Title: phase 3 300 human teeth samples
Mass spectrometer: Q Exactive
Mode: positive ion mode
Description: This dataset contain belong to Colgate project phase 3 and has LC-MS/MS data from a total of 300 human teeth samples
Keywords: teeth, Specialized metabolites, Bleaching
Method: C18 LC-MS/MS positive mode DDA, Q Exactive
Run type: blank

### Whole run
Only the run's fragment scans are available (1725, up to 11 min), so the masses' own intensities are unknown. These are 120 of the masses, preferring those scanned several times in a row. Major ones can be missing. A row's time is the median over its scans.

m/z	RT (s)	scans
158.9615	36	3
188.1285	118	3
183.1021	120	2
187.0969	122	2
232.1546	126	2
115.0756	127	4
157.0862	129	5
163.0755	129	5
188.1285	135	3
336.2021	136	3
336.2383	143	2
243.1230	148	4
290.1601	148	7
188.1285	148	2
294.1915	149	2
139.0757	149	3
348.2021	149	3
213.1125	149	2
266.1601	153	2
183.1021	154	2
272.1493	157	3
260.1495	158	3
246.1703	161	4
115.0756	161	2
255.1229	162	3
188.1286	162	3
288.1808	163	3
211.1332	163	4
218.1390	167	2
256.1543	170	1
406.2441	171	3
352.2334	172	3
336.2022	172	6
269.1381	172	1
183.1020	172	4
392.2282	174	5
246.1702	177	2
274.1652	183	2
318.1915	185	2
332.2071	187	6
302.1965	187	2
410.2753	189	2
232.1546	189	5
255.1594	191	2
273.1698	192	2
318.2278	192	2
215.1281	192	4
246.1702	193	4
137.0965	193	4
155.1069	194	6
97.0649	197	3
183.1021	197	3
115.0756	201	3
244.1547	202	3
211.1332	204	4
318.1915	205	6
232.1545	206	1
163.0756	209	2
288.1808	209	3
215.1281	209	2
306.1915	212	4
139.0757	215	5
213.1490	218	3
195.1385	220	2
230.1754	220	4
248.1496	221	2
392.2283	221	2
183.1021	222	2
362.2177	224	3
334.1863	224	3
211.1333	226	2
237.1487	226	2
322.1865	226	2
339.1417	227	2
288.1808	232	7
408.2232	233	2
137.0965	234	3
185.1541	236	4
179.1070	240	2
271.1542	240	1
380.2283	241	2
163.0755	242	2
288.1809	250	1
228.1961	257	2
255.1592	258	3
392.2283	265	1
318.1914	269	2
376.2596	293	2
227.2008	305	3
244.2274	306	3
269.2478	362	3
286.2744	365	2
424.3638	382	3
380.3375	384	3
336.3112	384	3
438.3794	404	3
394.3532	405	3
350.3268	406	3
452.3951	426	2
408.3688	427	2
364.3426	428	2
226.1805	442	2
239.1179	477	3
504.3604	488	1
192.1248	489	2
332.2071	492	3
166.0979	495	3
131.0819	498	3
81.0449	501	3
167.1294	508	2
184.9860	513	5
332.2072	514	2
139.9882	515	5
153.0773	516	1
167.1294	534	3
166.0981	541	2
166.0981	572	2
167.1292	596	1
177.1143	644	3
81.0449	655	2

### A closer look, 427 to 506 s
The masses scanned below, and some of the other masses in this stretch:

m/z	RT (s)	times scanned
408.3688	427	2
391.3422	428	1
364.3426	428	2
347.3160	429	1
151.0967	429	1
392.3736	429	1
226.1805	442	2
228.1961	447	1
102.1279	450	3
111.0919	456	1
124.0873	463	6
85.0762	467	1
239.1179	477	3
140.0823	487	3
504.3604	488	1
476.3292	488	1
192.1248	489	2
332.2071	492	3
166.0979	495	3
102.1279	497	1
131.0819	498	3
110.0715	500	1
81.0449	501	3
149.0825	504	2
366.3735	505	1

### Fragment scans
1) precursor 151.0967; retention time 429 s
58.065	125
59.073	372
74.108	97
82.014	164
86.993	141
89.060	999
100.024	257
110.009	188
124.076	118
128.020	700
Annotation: [M+H]+ of C6H14O4, probably Triethylene glycol, OCCOCCOCCO. Much of the strong signal is not assigned to this ion.

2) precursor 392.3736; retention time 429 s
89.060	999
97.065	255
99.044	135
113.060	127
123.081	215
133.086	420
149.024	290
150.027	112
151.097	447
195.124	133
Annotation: [M+NH4]+ of C22H46O4; a weak lead is 2-[2-(2-hexadecoxyethoxy)ethoxy]ethanol, CCCCCCCCCCCCCCCCOCCOCCOCCO or something close to it. A better scan would help confirm this. (p = 0.59).
Fragment ions:
  151.097: C6H15O4+
  113.060: C6H9O2+
  99.044: C5H7O2+
  97.065: C6H9O+

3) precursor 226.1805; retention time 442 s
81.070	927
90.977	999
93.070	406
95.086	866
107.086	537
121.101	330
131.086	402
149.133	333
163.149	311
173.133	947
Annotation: Composition C13H24NO2+; not identified further. (p = 1.00).
Fragment ions:
  173.133: C13H17+ loss of 2 H2O + NH3
  163.149: C12H19+ loss of CH5NO2
  149.133: C11H17+ loss of C2H7NO2
  131.086: C10H11+
  121.101: C9H13+ loss of C4H11NO2
  107.086: C8H11+ loss of C5H13NO2
  95.086: C7H11+ loss of C6H13NO2
  93.070: C7H9+ loss of C6H15NO2
  81.070: C6H9+ loss of C7H15NO2

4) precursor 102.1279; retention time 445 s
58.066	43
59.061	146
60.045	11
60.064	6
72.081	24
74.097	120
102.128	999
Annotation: Composition C6H16N+; not identified further. (p = 0.97). Class: Organonitrogen compounds.
Fragment ions:
  102.128: C6H16N+ precursor
  74.097: C4H12N+ loss of C2H4
  72.081: C4H10N+ loss of C2H6
  58.066: C3H8N+ loss of C3H8

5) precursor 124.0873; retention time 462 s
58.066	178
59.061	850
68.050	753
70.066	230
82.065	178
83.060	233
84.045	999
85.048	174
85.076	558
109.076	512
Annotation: Composition C6H10N3+; not identified further. (p = 0.94).
Fragment ions:
  85.076: C4H9N2+ loss of C2HN
  83.060: C4H7N2+ loss of C2H3N
  82.065: C5H8N+ loss of CH2N2
  70.066: C4H8N+ loss of C2H2N2
  68.050: C4H6N+ loss of C2H4N2
  59.061: C2H7N2+ loss of C4H3N
  58.066: C3H8N+ loss of C3H2N2

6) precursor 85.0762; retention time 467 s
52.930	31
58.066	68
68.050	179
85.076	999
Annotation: Ion C4H9N2+, likely [M+H]+ of C4H8N2; structure open. A better scan would help confirm this. (p = 0.80).
Fragment ions:
  85.076: C4H9N2+ precursor
  68.050: C4H6N+ loss of NH3
  58.066: C3H8N+ loss of HCN

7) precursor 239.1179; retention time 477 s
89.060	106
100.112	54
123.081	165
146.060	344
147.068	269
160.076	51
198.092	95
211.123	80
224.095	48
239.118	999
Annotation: Ion C15H15N2O+, likely [M+H]+ of C15H14N2O; structure open. A better scan would help confirm this. (p = 0.86).
Ranked candidates for C15H14N2O [M+H]+:
  1-methyl-3-(pyridin-4-ylmethyl)-3H-indol-2-one, CN1C(=O)C(Cc2ccncc2)c2ccccc21 (0.09)
  1-methyl-3-(pyridin-3-ylmethyl)-3H-indol-2-one, CN1C(=O)C(Cc2cccnc2)c2ccccc21 (0.03)
  other (0.88)
Fragment ions:
  239.118: C15H15N2O+ precursor
  224.095: C14H12N2O+•
  211.123: C14H15N2+ loss of CO
  198.092: C13H12NO+ loss of C2H3N
  160.076: C10H10NO+ loss of C5H5N
  147.068: C9H9NO+•
  146.060: C9H8NO+ loss of C6H7N

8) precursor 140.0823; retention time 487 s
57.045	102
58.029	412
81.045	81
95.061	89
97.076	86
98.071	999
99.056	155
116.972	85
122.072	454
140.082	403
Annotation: Ion C6H10N3O+, likely [M+H]+ of C6H9N3O; structure open. (p = 0.84).
Fragment ions:
  140.082: C6H10N3O+ precursor
  122.072: C6H8N3+ loss of H2O
  99.056: C4H7N2O+ loss of C2H3N
  98.071: C4H8N3+ loss of C2H2O
  97.076: C5H9N2+ loss of HNCO
  95.061: C5H7N2+ loss of CH3NO
  81.045: C4H5N2+ loss of C2H5NO
  58.029: C2H4NO+ loss of C4H6N2
  57.045: C2H5N2+ loss of C4H5NO

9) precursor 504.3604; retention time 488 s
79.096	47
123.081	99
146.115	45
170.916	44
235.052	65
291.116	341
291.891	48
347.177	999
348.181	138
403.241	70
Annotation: Candidate ion formulas, none certain: C30H51NO3P+ 0.17.

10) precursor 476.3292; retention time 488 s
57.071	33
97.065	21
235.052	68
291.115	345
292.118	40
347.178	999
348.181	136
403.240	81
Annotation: [M+NH4]+ of C28H43O3P; best candidate, uncertain: bis(2,4-ditert-butylphenyl) hydrogen phosphite, CC(C)(C)c1ccc(OP(O)Oc2ccc(C(C)(C)C)cc2C(C)(C)C)c(C(C)(C)C)c1. (p = 0.57). Class: Benzene and substituted derivatives.
Ranked candidates for C28H43O3P [M+NH4]+:
  bis(2,4-ditert-butylphenyl) hydrogen phosphite, CC(C)(C)c1ccc(OP(O)Oc2ccc(C(C)(C)C)cc2C(C)(C)C)c(C(C)(C)C)c1 (0.57)
  other (0.43)
Fragment ions:
  403.240: C24H36O3P+ loss of C4H11N
  347.178: C20H28O3P+ loss of C8H19N
  291.115: C16H20O3P+ loss of C12H27N
  235.052: C12H12O3P+

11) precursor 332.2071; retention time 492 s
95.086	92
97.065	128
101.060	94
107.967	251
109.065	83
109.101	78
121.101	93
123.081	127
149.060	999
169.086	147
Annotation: Candidate ion formulas, none certain: C16H30NO6+ 0.67. If C16H30NO6+: fragment formulas: 169.086 C9H13O3+, 149.060 C9H9O2+, 121.101 C9H13+, 109.101 C8H13+, 109.065 C7H9O+, 101.060 C5H9O2+, 97.065 C6H9O+, 95.086 C7H11+.

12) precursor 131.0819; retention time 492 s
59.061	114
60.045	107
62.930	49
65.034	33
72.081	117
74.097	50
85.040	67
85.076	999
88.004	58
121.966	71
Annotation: Ion C5H11N2O2+, likely [M+H]+ of C5H10N2O2; structure open. (p = 0.85). Class: Carboxylic acids and derivatives.
Ranked candidates for C5H10N2O2 [M+H]+:
  O=C(O)C1CCCNN1 (0.20)
  1-amino-l-proline, NN1CCCC1C(=O)O (0.06)
  piperazine-2-carboxylic acid, O=C(O)C1CNCCN1 (0.05)
  other (0.69)
Fragment ions:
  85.076: C4H9N2+ loss of CH2O2
  85.040: C3H5N2O+ loss of C2H6O
  72.081: C4H10N+ loss of CHNO2
  60.045: C2H6NO+ loss of C3H5NO
  59.061: C2H7N2+ loss of C3H4O2

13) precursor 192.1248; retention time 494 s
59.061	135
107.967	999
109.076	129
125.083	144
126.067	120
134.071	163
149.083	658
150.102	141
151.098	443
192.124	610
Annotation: Composition C9H14N5+; not identified further. (p = 0.98).
Fragment ions:
  192.124: C9H14N5+ precursor
  151.098: C7H11N4+ loss of C2H3N
  150.102: C8H12N3+ loss of CH2N2
  149.083: C7H9N4+ loss of C2H5N
  134.071: C7H8N3+ loss of C2H6N2
  125.083: C5H9N4+ loss of C4H5N
  109.076: C6H9N2+ loss of C3H5N3
  59.061: C2H7N2+ loss of C7H7N3

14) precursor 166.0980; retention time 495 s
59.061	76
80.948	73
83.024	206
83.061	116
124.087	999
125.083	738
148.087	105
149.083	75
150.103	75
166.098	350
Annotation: Ion C8H12N3O+, likely [M+H]+ of C8H11N3O; structure open. (p = 0.87).
Ranked candidates for C8H11N3O [M+H]+:
  N-(2,5-dimethylpyrimidin-4-yl)acetamide, CC(=O)Nc1nc(C)ncc1C (in silico) (0.09)
  CC(=O)Nc1cnc(C)nc1C (in silico) (0.04)
  CC(=O)Nc1nc(C)cnc1C (in silico) (0.04)
  other (0.83)
Fragment ions:
  166.098: C8H12N3O+ precursor
  148.087: C8H10N3+ loss of H2O
  124.087: C6H10N3+ loss of C2H2O
  83.061: C4H7N2+ loss of C4H5NO
  83.024: C3H3N2O+ loss of C5H9N
  59.061: C2H7N2+ loss of C6H5NO

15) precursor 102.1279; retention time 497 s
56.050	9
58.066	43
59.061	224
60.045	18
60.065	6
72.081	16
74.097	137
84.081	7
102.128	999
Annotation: Composition C6H16N+; not identified further.

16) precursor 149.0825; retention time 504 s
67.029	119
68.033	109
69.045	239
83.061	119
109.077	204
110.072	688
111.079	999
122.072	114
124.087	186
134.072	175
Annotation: Best ion formula, uncertain: C7H9N4+. (p = 0.90).
Fragment ions:
  122.072: C6H8N3+ loss of HCN
  110.072: C5H8N3+ loss of C2HN
  109.077: C6H9N2+ loss of CN2
  83.061: C4H7N2+ loss of C3H2N2
  69.045: C3H5N2+ loss of C4H4N2
  67.029: C3H3N2+ loss of C4H6N2

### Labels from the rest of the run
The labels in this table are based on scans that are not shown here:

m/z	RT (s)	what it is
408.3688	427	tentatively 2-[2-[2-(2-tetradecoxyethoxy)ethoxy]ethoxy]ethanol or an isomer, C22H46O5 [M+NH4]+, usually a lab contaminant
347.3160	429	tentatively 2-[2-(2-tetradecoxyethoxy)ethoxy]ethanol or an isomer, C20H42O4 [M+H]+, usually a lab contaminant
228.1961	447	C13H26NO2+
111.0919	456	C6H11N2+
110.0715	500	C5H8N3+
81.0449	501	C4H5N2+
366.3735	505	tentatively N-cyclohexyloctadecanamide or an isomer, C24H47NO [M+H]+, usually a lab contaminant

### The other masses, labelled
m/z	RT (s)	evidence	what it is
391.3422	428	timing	probably [M+H]+ of the molecule that gives 408.3688 (C22H46O5), usually a lab contaminant
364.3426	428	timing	probably [M+NH4]+ of the molecule that gives 347.3160 (tentatively 2-[2-(2-tetradecoxyethoxy)ethoxy]ethanol or an isomer), usually a lab contaminant
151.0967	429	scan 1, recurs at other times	likely Triethylene glycol, C6H14O4 [M+H]+ (the spectrum may be mixed), usually a lab contaminant (perhaps background, or a peak's tail)
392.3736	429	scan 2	tentatively 2-[2-(2-hexadecoxyethoxy)ethoxy]ethanol or an isomer, C22H46O4 [M+NH4]+, usually a lab contaminant
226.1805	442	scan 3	C13H24NO2+
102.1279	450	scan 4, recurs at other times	C6H16N+ (perhaps background, or a peak's tail)
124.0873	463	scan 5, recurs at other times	C6H10N3+ (perhaps background, or a peak's tail)
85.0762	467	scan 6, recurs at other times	probably C4H8N2 [M+H]+ (perhaps background, or a peak's tail)
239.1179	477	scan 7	probably C15H14N2O [M+H]+
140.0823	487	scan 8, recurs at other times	probably C6H9N3O [M+H]+ (perhaps background, or a peak's tail)
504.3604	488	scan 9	unassigned
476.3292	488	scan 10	tentatively bis(2,4-ditert-butylphenyl) hydrogen phosphite, C28H43O3P [M+NH4]+, usually a lab contaminant
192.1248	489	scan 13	C9H14N5+
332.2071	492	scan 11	unassigned
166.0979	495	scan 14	probably C8H11N3O [M+H]+
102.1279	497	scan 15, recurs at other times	probably C6H16N+ (perhaps background, or a peak's tail)
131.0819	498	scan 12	probably C5H10N2O2 [M+H]+
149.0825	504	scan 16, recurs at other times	tentatively C7H9N4+ (perhaps background, or a peak's tail)

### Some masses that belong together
- At 427 s, 2 masses probably come from one molecule, tentatively 2-[2-[2-(2-tetradecoxyethoxy)ethoxy]ethoxy]ethanol or an isomer (C22H46O5), usually a lab contaminant: 408.3688 [M+NH4]+ and 391.3422 [M+H]+.
- At 429 s, 2 masses probably come from one molecule, tentatively 2-[2-(2-tetradecoxyethoxy)ethoxy]ethanol or an isomer (C20H42O4), usually a lab contaminant: 347.3160 [M+H]+ and 364.3426 [M+NH4]+.